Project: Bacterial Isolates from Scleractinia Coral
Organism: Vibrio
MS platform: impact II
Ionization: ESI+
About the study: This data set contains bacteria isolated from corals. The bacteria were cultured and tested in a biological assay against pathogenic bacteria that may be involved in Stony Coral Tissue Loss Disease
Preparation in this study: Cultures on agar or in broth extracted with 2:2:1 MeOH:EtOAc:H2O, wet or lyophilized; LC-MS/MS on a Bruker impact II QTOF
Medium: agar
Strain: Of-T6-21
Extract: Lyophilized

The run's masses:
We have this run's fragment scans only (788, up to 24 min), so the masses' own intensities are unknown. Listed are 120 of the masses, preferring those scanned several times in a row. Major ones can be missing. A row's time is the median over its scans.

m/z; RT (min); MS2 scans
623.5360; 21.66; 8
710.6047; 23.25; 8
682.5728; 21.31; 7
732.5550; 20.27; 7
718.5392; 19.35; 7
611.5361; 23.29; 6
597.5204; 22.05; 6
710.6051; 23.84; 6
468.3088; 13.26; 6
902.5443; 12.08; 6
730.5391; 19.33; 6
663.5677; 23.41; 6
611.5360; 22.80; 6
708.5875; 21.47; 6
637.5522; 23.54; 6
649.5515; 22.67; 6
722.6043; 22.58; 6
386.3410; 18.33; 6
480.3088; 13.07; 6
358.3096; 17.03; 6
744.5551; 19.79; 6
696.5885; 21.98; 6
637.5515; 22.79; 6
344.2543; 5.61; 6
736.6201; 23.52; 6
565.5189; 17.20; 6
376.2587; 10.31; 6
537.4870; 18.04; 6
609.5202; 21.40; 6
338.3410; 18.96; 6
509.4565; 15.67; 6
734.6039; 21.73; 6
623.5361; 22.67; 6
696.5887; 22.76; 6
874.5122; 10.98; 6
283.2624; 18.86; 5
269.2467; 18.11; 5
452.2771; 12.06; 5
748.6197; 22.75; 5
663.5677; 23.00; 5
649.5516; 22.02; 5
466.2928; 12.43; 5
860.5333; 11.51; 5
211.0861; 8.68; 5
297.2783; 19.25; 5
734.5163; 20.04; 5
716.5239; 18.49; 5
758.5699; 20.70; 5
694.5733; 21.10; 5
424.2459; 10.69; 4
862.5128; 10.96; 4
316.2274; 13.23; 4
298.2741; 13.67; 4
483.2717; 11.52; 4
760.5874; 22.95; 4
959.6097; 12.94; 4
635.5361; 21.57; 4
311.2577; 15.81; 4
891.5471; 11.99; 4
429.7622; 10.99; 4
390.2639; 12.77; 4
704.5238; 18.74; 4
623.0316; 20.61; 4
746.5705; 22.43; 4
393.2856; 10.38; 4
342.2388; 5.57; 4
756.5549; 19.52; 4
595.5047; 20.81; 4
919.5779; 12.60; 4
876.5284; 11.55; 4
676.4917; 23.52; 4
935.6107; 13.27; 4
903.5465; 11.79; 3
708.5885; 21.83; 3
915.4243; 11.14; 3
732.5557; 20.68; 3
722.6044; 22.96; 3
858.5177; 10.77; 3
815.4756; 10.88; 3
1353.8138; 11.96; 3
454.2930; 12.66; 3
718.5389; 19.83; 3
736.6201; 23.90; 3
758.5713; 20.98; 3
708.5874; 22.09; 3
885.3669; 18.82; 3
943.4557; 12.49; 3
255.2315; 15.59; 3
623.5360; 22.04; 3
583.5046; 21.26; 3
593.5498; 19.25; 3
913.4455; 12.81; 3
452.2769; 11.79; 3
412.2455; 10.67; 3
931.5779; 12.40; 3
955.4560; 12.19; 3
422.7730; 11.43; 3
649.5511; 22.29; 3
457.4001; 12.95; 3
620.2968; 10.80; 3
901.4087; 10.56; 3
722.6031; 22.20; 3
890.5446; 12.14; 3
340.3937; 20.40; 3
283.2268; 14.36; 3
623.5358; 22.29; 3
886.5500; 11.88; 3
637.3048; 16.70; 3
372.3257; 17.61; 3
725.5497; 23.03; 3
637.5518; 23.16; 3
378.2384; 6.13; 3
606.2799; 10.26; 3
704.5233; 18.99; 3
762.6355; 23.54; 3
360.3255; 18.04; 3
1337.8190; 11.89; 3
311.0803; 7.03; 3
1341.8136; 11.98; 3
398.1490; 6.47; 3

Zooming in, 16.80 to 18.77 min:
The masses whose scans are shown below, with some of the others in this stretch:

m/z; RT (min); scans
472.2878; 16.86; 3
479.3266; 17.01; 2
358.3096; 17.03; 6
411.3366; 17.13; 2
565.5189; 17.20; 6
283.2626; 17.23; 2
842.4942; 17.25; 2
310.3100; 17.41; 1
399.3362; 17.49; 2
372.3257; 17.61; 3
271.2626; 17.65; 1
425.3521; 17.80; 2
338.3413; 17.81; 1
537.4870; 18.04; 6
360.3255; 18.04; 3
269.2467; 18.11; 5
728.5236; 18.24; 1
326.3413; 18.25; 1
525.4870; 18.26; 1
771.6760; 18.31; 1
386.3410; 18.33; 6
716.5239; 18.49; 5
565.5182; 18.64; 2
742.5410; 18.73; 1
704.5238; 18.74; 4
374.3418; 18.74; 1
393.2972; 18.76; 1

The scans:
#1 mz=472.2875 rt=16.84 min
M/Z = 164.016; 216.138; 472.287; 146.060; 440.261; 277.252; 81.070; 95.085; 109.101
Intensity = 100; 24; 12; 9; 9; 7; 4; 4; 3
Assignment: Ranked ion formulas (unconfirmed): C28H42NO3S+, score 0.36; C22H43NNaO8+, score 0.33.

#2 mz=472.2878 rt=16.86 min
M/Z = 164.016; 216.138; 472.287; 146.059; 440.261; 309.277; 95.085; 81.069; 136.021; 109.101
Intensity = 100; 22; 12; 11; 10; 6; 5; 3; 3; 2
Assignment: Ranked ion formulas (unconfirmed): C28H42NO3S+, score 0.42; C22H43NNaO8+, score 0.33. Neutral losses: CH4O to 440.261.

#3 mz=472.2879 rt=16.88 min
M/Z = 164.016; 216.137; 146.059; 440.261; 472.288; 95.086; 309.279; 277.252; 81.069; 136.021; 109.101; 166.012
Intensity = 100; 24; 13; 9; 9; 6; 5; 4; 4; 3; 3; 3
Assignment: Ranked ion formulas (unconfirmed): C22H43NNaO8+, score 0.51; C28H42NO3S+, score 0.35. Top candidate: [M+Na]+ of C22H43NO8. Under C22H43NNaO8+: fragments: 440.261 C21H39NNaO7+, 277.252 C19H33O+, 216.137 C14H18NO+, 164.016 C2H7NNaO6+, 146.059 C9H8NO+, 95.086 C7H11+, 81.069 C6H9+.

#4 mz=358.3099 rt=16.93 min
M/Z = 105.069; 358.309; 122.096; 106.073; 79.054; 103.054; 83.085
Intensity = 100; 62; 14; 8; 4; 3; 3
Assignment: C24H40NO+; most likely C24H39NO as [M+H]+. No structure assigned.
Annotated peaks:
  m/z 358.309 C24H40NO+ precursor
  m/z 122.096 C8H12N+
  m/z 105.069 C8H9+

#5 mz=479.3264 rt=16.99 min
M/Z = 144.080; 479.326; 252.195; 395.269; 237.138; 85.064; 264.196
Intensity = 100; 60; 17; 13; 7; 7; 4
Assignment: C30H43N2O3+; most likely C30H42N2O3 as [M+H]+. No structure assigned.
Annotated peaks:
  m/z 479.326 C30H43N2O3+ precursor
  m/z 395.269 C25H35N2O2+ loss of C5H8O
  m/z 252.195 C15H26NO2+
  m/z 237.138 C16H17N2+
  m/z 144.080 C10H10N+
  m/z 85.064 C5H9O+

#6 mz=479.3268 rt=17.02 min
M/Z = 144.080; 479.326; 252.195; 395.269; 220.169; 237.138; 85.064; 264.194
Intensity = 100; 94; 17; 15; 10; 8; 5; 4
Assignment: C30H43N2O3+; most likely C30H42N2O3 as [M+H]+. No structure assigned.
Annotated peaks:
  m/z 479.326 C30H43N2O3+ precursor
  m/z 395.269 C25H35N2O2+ loss of C5H8O
  m/z 264.194 C16H26NO2+
  m/z 252.195 C15H26NO2+
  m/z 237.138 C16H17N2+
  m/z 220.169 C14H22NO+
  m/z 144.080 C10H10N+
  m/z 85.064 C5H9O+

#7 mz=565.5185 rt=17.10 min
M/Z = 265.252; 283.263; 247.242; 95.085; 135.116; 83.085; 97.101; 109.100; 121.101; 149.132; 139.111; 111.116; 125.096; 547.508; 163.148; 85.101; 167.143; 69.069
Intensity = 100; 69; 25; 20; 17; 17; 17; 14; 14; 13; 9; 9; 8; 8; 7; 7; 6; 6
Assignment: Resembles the [M+H]+ spectrum of DG 36:2 (m/z 621.5453); the precursor differs by -C3H4O. Likely C36H68O4, observed as [M+H]+. Treat the relationship as a lead only.
Annotated peaks:
  m/z 547.508 C36H67O3+ loss of H2O
  m/z 283.263 C18H35O2+
  m/z 265.252 C18H33O+
  m/z 247.242 C18H31+
  m/z 167.143 C11H19O+
  m/z 163.148 C12H19+
  m/z 149.132 C11H17+
  m/z 139.111 C9H15O+
  m/z 135.116 C10H15+
  m/z 125.096 C8H13O+
  m/z 121.101 C9H13+
  m/z 111.116 C8H15+
  m/z 109.100 C8H13+
  m/z 97.101 C7H13+
  m/z 95.085 C7H11+
  m/z 85.101 C6H13+
  m/z 83.085 C6H11+
  m/z 69.069 C5H9+

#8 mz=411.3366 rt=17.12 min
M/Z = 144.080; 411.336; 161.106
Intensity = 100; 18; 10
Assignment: C27H43N2O+; most likely C27H42N2O as [M+H]+. No structure assigned. Likely class: Indoles and derivatives.
Annotated peaks:
  m/z 411.336 C27H43N2O+ precursor
  m/z 161.106 C10H13N2+
  m/z 144.080 C10H10N+

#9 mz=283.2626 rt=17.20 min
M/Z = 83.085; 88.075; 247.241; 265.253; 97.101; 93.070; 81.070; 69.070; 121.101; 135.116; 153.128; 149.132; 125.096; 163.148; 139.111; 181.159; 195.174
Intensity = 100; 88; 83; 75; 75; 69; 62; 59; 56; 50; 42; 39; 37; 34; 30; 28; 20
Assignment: C18H35O2+; most likely C18H34O2 as [M+H]+. No structure assigned.
Annotated peaks:
  m/z 265.253 C18H33O+ loss of H2O
  m/z 247.241 C18H31+ loss of 2 H2O
  m/z 195.174 C13H23O+ loss of C5H12O
  m/z 181.159 C12H21O+
  m/z 153.128 C10H17O+
  m/z 149.132 C11H17+
  m/z 139.111 C9H15O+
  m/z 135.116 C10H15+
  m/z 125.096 C8H13O+
  m/z 121.101 C9H13+
  m/z 97.101 C7H13+
  m/z 93.070 C7H9+
  m/z 83.085 C6H11+
  m/z 81.070 C6H9+
  m/z 69.070 C5H9+

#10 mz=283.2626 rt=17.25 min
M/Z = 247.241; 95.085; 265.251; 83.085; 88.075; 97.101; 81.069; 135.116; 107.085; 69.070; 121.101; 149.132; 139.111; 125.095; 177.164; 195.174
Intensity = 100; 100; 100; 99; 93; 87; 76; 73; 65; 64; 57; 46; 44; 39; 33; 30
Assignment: C18H35O2+; most likely C18H34O2 as [M+H]+. No structure assigned.
Annotated peaks:
  m/z 265.251 C18H33O+ loss of H2O
  m/z 247.241 C18H31+ loss of 2 H2O
  m/z 195.174 C13H23O+ loss of C5H12O
  m/z 149.132 C11H17+
  m/z 139.111 C9H15O+
  m/z 135.116 C10H15+
  m/z 125.095 C8H13O+
  m/z 121.101 C9H13+
  m/z 107.085 C8H11+
  m/z 97.101 C7H13+
  m/z 95.085 C7H11+
  m/z 83.085 C6H11+
  m/z 81.069 C6H9+
  m/z 69.070 C5H9+

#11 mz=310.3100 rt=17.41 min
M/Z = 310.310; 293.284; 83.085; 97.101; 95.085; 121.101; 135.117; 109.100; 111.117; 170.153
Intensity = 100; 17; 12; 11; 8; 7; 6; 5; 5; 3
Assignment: Composition C20H40NO+; not identified further.
Annotated peaks:
  m/z 310.310 C20H40NO+ precursor
  m/z 170.153 C10H20NO+
  m/z 135.117 C10H15+
  m/z 121.101 C9H13+
  m/z 111.117 C8H15+
  m/z 109.100 C8H13+
  m/z 97.101 C7H13+
  m/z 95.085 C7H11+
  m/z 83.085 C6H11+

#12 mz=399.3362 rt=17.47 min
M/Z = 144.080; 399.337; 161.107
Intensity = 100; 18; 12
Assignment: [M+H]+ of C26H42N2O; a weak lead is N-Palmitoyltryptamine, CCCCCCCCCCCCCCCC(=O)NCCc1c[nH]c2ccccc12 or something close to it. Likely class: Indoles and derivatives.
Annotated peaks:
  m/z 399.337 C26H43N2O+ precursor
  m/z 161.107 C10H13N2+
  m/z 144.080 C10H10N+

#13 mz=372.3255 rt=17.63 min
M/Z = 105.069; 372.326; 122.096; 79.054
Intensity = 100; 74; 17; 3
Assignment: C25H42NO+; most likely C25H41NO as [M+H]+. No structure assigned.
Annotated peaks:
  m/z 372.326 C25H42NO+ precursor
  m/z 122.096 C8H12N+
  m/z 105.069 C8H9+

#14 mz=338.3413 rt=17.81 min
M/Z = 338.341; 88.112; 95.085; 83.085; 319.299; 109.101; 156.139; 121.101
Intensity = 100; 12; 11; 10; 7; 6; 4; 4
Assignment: Composition C22H44NO+; not identified further.
Annotated peaks:
  m/z 338.341 C22H44NO+ precursor
  m/z 121.101 C9H13+
  m/z 109.101 C8H13+
  m/z 95.085 C7H11+
  m/z 88.112 C5H14N+
  m/z 83.085 C6H11+
Possible structures for C22H43NO [M+H]+ (probability):
  N-pentylheptadec-9-enamide, CCCCCCCC=CCCCCCCCC(=O)NCCCCC 22%
  N-butyloctadec-9-enamide, CCCCCCCCC=CCCCCCCCC(=O)NCCCC 7%
  not listed 71%

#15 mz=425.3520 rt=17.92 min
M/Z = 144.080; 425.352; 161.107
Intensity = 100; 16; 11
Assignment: Tentatively the lipid FA 18:1 amide of tryptamine (C28H44N2O, [M+H]+).
Annotated peaks:
  m/z 425.352 C28H45N2O+ precursor
  m/z 161.107 C10H13N2+
  m/z 144.080 C10H10N+

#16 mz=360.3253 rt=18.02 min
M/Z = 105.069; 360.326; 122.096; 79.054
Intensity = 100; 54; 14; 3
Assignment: C24H42NO+; most likely C24H41NO as [M+H]+. No structure assigned.
Annotated peaks:
  m/z 360.326 C24H42NO+ precursor
  m/z 122.096 C8H12N+
  m/z 105.069 C8H9+

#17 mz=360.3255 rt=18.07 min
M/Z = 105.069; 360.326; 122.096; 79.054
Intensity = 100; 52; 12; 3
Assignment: [M+H]+ of C24H41NO; a weak lead is C16 0 N-Acyl 2-phenylethylamine, CCCCCCCCCCCCCCCC(=O)NCCc1ccccc1 or something close to it.
Annotated peaks:
  m/z 360.326 C24H42NO+ precursor
  m/z 122.096 C8H12N+
  m/z 105.069 C8H9+
Possible structures for C24H41NO [M+H]+ (probability):
  C16 0 N-Acyl 2-phenylethylamine, CCCCCCCCCCCCCCCC(=O)NCCc1ccccc1 22%
  not listed 78%

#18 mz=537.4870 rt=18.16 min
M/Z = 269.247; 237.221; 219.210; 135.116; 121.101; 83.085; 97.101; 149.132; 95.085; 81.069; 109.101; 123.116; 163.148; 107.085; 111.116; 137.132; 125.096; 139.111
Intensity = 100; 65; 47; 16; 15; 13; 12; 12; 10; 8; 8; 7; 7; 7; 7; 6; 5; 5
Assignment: Composition C34H65O4+; not identified further.
Annotated peaks:
  m/z 269.247 C17H33O2+
  m/z 237.221 C16H29O+
  m/z 219.210 C16H27+
  m/z 163.148 C12H19+
  m/z 149.132 C11H17+
  m/z 139.111 C9H15O+
  m/z 137.132 C10H17+
  m/z 135.116 C10H15+
  m/z 125.096 C8H13O+
  m/z 123.116 C9H15+
  m/z 121.101 C9H13+
  m/z 111.116 C8H15+
  m/z 109.101 C8H13+
  m/z 107.085 C8H11+
  m/z 97.101 C7H13+
  m/z 95.085 C7H11+
  m/z 83.085 C6H11+
  m/z 81.069 C6H9+

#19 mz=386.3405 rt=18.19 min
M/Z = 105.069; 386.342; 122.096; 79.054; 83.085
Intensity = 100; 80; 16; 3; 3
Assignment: Tentatively the lipid FA 18:1 amide of phenethylamine (C26H43NO, [M+H]+).
Annotated peaks:
  m/z 386.342 C26H44NO+ precursor
  m/z 122.096 C8H12N+
  m/z 105.069 C8H9+

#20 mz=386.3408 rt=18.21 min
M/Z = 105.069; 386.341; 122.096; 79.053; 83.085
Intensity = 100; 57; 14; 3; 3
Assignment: Tentatively the lipid FA 18:1 amide of phenethylamine (C26H43NO, [M+H]+).
Annotated peaks:
  m/z 386.341 C26H44NO+ precursor
  m/z 122.096 C8H12N+
  m/z 105.069 C8H9+

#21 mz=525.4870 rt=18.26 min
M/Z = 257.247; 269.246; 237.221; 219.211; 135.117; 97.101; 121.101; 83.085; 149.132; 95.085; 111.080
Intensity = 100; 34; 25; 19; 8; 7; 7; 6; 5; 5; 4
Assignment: Composition C33H65O4+; not identified further.
Annotated peaks:
  m/z 269.246 C17H33O2+
  m/z 257.247 C16H33O2+
  m/z 237.221 C16H29O+
  m/z 219.211 C16H27+
  m/z 149.132 C11H17+
  m/z 135.117 C10H15+
  m/z 121.101 C9H13+
  m/z 111.080 C7H11O+
  m/z 97.101 C7H13+
  m/z 95.085 C7H11+
  m/z 83.085 C6H11+

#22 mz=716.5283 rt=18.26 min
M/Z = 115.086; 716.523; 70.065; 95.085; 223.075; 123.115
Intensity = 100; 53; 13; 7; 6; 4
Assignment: Low-mass fragments fit 115.086 C5H11N2O+, 95.085 C7H11+, 70.065 C4H8N+.

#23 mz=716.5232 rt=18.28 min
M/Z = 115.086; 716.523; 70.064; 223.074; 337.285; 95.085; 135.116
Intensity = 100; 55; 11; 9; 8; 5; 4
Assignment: Composition C39H75NO8P+; not identified further. A better scan would help confirm this. Much of the strong signal is not assigned to this ion.

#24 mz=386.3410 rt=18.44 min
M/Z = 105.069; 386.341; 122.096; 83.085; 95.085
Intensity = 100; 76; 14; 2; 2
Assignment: Tentatively the lipid FA 18:1 amide of phenethylamine (C26H43NO, [M+H]+).
Annotated peaks:
  m/z 386.341 C26H44NO+ precursor
  m/z 122.096 C8H12N+
  m/z 105.069 C8H9+

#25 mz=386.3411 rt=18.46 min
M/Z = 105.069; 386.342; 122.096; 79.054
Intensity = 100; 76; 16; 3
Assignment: Tentatively the lipid FA 18:1 amide of phenethylamine (C26H43NO, [M+H]+).
Annotated peaks:
  m/z 386.342 C26H44NO+ precursor
  m/z 122.096 C8H12N+
  m/z 105.069 C8H9+

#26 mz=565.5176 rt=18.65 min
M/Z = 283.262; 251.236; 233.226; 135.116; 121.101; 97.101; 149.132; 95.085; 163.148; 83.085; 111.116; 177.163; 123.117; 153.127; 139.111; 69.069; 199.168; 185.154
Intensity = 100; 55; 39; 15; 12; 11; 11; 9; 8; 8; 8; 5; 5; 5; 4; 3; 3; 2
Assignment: Composition C36H69O4+; not identified further.
Annotated peaks:
  m/z 283.262 C18H35O2+
  m/z 251.236 C17H31O+
  m/z 233.226 C17H29+
  m/z 177.163 C13H21+
  m/z 163.148 C12H19+
  m/z 153.127 C10H17O+
  m/z 149.132 C11H17+
  m/z 139.111 C9H15O+
  m/z 135.116 C10H15+
  m/z 123.117 C9H15+
  m/z 121.101 C9H13+
  m/z 111.116 C8H15+
  m/z 97.101 C7H13+
  m/z 95.085 C7H11+
  m/z 83.085 C6H11+

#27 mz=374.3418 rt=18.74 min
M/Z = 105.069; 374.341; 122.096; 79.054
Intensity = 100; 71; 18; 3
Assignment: C25H44NO+; most likely C25H43NO as [M+H]+. No structure assigned. Likely class: Fatty Acyls.
Annotated peaks:
  m/z 374.341 C25H44NO+ precursor
  m/z 122.096 C8H12N+
  m/z 105.069 C8H9+

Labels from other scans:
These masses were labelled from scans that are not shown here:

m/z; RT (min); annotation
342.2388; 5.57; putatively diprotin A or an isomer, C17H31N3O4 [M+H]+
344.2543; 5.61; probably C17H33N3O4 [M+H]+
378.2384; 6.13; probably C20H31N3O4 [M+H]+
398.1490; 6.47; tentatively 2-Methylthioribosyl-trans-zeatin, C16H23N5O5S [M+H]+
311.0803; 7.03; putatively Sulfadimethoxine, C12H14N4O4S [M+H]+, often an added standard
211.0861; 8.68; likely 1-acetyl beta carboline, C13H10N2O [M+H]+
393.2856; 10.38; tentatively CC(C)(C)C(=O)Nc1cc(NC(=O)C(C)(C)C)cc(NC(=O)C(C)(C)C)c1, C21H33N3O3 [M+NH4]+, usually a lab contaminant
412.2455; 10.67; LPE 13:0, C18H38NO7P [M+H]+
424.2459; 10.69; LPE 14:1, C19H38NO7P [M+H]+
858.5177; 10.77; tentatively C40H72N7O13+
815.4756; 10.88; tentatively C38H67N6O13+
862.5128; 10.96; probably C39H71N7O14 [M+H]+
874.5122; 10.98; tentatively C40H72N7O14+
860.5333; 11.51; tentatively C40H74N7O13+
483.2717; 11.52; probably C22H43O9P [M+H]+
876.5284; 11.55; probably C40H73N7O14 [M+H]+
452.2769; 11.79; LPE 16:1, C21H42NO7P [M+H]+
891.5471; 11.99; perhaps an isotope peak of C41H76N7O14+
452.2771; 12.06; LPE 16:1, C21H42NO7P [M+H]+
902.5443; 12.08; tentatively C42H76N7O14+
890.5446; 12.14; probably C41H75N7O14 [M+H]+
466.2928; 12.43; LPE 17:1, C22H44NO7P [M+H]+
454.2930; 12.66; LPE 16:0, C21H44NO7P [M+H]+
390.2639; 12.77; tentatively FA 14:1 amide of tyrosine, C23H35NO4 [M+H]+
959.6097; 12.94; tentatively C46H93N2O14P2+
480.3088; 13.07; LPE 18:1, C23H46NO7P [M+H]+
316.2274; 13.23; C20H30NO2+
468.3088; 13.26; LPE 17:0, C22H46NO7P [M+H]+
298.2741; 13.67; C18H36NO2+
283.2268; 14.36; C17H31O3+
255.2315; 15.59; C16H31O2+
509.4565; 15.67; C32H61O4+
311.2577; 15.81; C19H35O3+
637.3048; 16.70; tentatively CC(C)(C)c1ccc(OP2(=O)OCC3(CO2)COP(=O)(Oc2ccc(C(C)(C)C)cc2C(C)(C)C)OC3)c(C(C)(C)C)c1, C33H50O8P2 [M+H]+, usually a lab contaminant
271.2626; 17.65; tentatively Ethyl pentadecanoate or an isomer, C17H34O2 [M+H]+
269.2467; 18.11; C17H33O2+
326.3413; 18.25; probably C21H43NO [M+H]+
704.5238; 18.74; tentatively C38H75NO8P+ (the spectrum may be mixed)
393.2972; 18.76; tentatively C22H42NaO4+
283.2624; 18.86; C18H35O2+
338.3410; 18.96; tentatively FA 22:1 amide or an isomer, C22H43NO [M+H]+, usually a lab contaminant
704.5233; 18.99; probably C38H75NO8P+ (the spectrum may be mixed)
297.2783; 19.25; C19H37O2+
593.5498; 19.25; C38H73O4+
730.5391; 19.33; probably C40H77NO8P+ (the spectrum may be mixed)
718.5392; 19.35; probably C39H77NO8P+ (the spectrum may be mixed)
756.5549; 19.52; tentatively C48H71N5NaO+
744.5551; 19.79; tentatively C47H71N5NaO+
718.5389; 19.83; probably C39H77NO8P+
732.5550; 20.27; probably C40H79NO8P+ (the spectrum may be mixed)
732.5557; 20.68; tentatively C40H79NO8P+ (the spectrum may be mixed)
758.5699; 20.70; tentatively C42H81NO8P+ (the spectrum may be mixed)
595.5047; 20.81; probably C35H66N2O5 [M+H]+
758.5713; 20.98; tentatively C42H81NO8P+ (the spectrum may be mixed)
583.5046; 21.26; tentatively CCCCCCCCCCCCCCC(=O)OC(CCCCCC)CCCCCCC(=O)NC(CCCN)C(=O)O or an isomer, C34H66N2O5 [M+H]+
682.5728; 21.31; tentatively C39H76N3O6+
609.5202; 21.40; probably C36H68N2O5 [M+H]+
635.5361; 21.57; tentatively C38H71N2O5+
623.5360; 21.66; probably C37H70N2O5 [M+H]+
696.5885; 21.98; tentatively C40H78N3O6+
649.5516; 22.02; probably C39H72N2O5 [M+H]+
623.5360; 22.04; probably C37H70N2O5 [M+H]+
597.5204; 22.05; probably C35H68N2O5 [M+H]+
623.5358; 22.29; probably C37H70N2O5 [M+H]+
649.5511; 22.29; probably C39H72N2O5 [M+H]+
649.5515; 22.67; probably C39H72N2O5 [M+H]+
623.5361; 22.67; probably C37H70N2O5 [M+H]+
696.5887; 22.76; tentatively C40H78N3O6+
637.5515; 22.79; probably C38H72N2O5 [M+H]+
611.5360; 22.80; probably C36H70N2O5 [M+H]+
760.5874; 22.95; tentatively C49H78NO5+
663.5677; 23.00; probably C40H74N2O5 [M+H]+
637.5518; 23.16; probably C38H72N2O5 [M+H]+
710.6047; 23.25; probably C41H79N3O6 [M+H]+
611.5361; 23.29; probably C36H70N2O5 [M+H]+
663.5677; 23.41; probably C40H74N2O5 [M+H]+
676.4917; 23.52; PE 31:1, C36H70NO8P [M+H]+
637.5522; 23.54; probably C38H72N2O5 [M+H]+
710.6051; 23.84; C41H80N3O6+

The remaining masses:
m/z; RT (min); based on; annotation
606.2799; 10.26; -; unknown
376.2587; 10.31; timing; probably [M+H]+ of the molecule that gives 393.2856 (C21H33N3O3), usually a lab contaminant
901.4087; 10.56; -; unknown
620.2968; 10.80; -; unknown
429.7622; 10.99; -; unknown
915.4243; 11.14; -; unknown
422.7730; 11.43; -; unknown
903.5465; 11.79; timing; probably [2M+H]+ of the molecule that gives 452.2769 (LPE 16:1)
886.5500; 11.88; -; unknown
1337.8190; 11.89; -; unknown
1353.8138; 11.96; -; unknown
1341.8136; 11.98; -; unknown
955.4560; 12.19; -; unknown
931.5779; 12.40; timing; probably [2M+H]+ of the molecule that gives 466.2928 (LPE 17:1)
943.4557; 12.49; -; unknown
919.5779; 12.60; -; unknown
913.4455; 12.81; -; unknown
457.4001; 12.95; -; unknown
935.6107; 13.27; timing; probably [2M+H]+ of the molecule that gives 468.3088 (LPE 17:0)
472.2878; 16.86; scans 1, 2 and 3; unknown
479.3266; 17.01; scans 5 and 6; probably C30H42N2O3 [M+H]+
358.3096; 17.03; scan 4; probably C24H39NO [M+H]+
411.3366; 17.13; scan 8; probably C27H42N2O [M+H]+
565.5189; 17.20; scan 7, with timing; probably [2M+H]+ of the molecule that gives 283.2626 (C18H34O2)
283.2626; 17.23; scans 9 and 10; probably C18H34O2 [M+H]+
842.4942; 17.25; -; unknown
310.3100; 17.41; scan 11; C20H40NO+
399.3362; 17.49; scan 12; tentatively N-Palmitoyltryptamine or an isomer, C26H42N2O [M+H]+
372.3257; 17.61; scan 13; probably C25H41NO [M+H]+
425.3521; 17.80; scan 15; tentatively FA 18:1 amide of tryptamine, C28H44N2O [M+H]+
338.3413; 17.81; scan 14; C22H44NO+
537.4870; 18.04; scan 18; C34H65O4+
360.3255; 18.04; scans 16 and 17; tentatively C16 0 N-Acyl 2-phenylethylamine or an isomer, C24H41NO [M+H]+
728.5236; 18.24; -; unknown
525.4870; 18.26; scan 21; C33H65O4+
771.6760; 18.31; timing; probably [2M+H]+ of the molecule that gives 386.3410 (tentatively FA 18:1 amide of phenethylamine)
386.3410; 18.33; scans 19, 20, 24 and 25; tentatively FA 18:1 amide of phenethylamine, C26H43NO [M+H]+
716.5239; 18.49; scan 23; probably C39H75NO8P+ (the spectrum may be mixed)
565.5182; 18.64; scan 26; C36H69O4+
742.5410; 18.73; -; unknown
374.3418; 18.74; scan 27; probably C25H43NO [M+H]+
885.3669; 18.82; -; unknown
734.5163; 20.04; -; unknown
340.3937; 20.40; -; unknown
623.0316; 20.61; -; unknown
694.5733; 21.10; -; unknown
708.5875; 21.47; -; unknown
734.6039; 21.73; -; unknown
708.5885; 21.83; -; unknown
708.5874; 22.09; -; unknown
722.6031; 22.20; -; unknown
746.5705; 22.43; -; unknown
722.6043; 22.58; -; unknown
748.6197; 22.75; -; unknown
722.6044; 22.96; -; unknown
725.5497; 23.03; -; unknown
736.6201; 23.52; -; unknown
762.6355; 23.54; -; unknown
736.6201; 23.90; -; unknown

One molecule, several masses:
- At 10.38 min, 2 masses probably come from one molecule, tentatively CC(C)(C)C(=O)Nc1cc(NC(=O)C(C)(C)C)cc(NC(=O)C(C)(C)C)c1 (C21H33N3O3), usually a lab contaminant: 393.2856 [M+NH4]+ and 376.2587 [M+H]+.
- At 11.79 min, 2 masses probably come from one molecule, LPE 16:1 (C21H42NO7P): 452.2769 [M+H]+ and 903.5465 [2M+H]+.
- At 12.43 min, 2 masses probably come from one molecule, LPE 17:1 (C22H44NO7P): 466.2928 [M+H]+ and 931.5779 [2M+H]+.
- At 13.26 min, 2 masses probably come from one molecule, LPE 17:0 (C22H46NO7P): 468.3088 [M+H]+ and 935.6107 [2M+H]+.
- At 17.23 min, 2 masses probably come from one molecule, C18H34O2: 283.2626 [M+H]+ and 565.5189 [2M+H]+.
- At 18.33 min, 2 masses probably come from one molecule, tentatively FA 18:1 amide of phenethylamine (C26H43NO): 386.3410 [M+H]+ and 771.6760 [2M+H]+.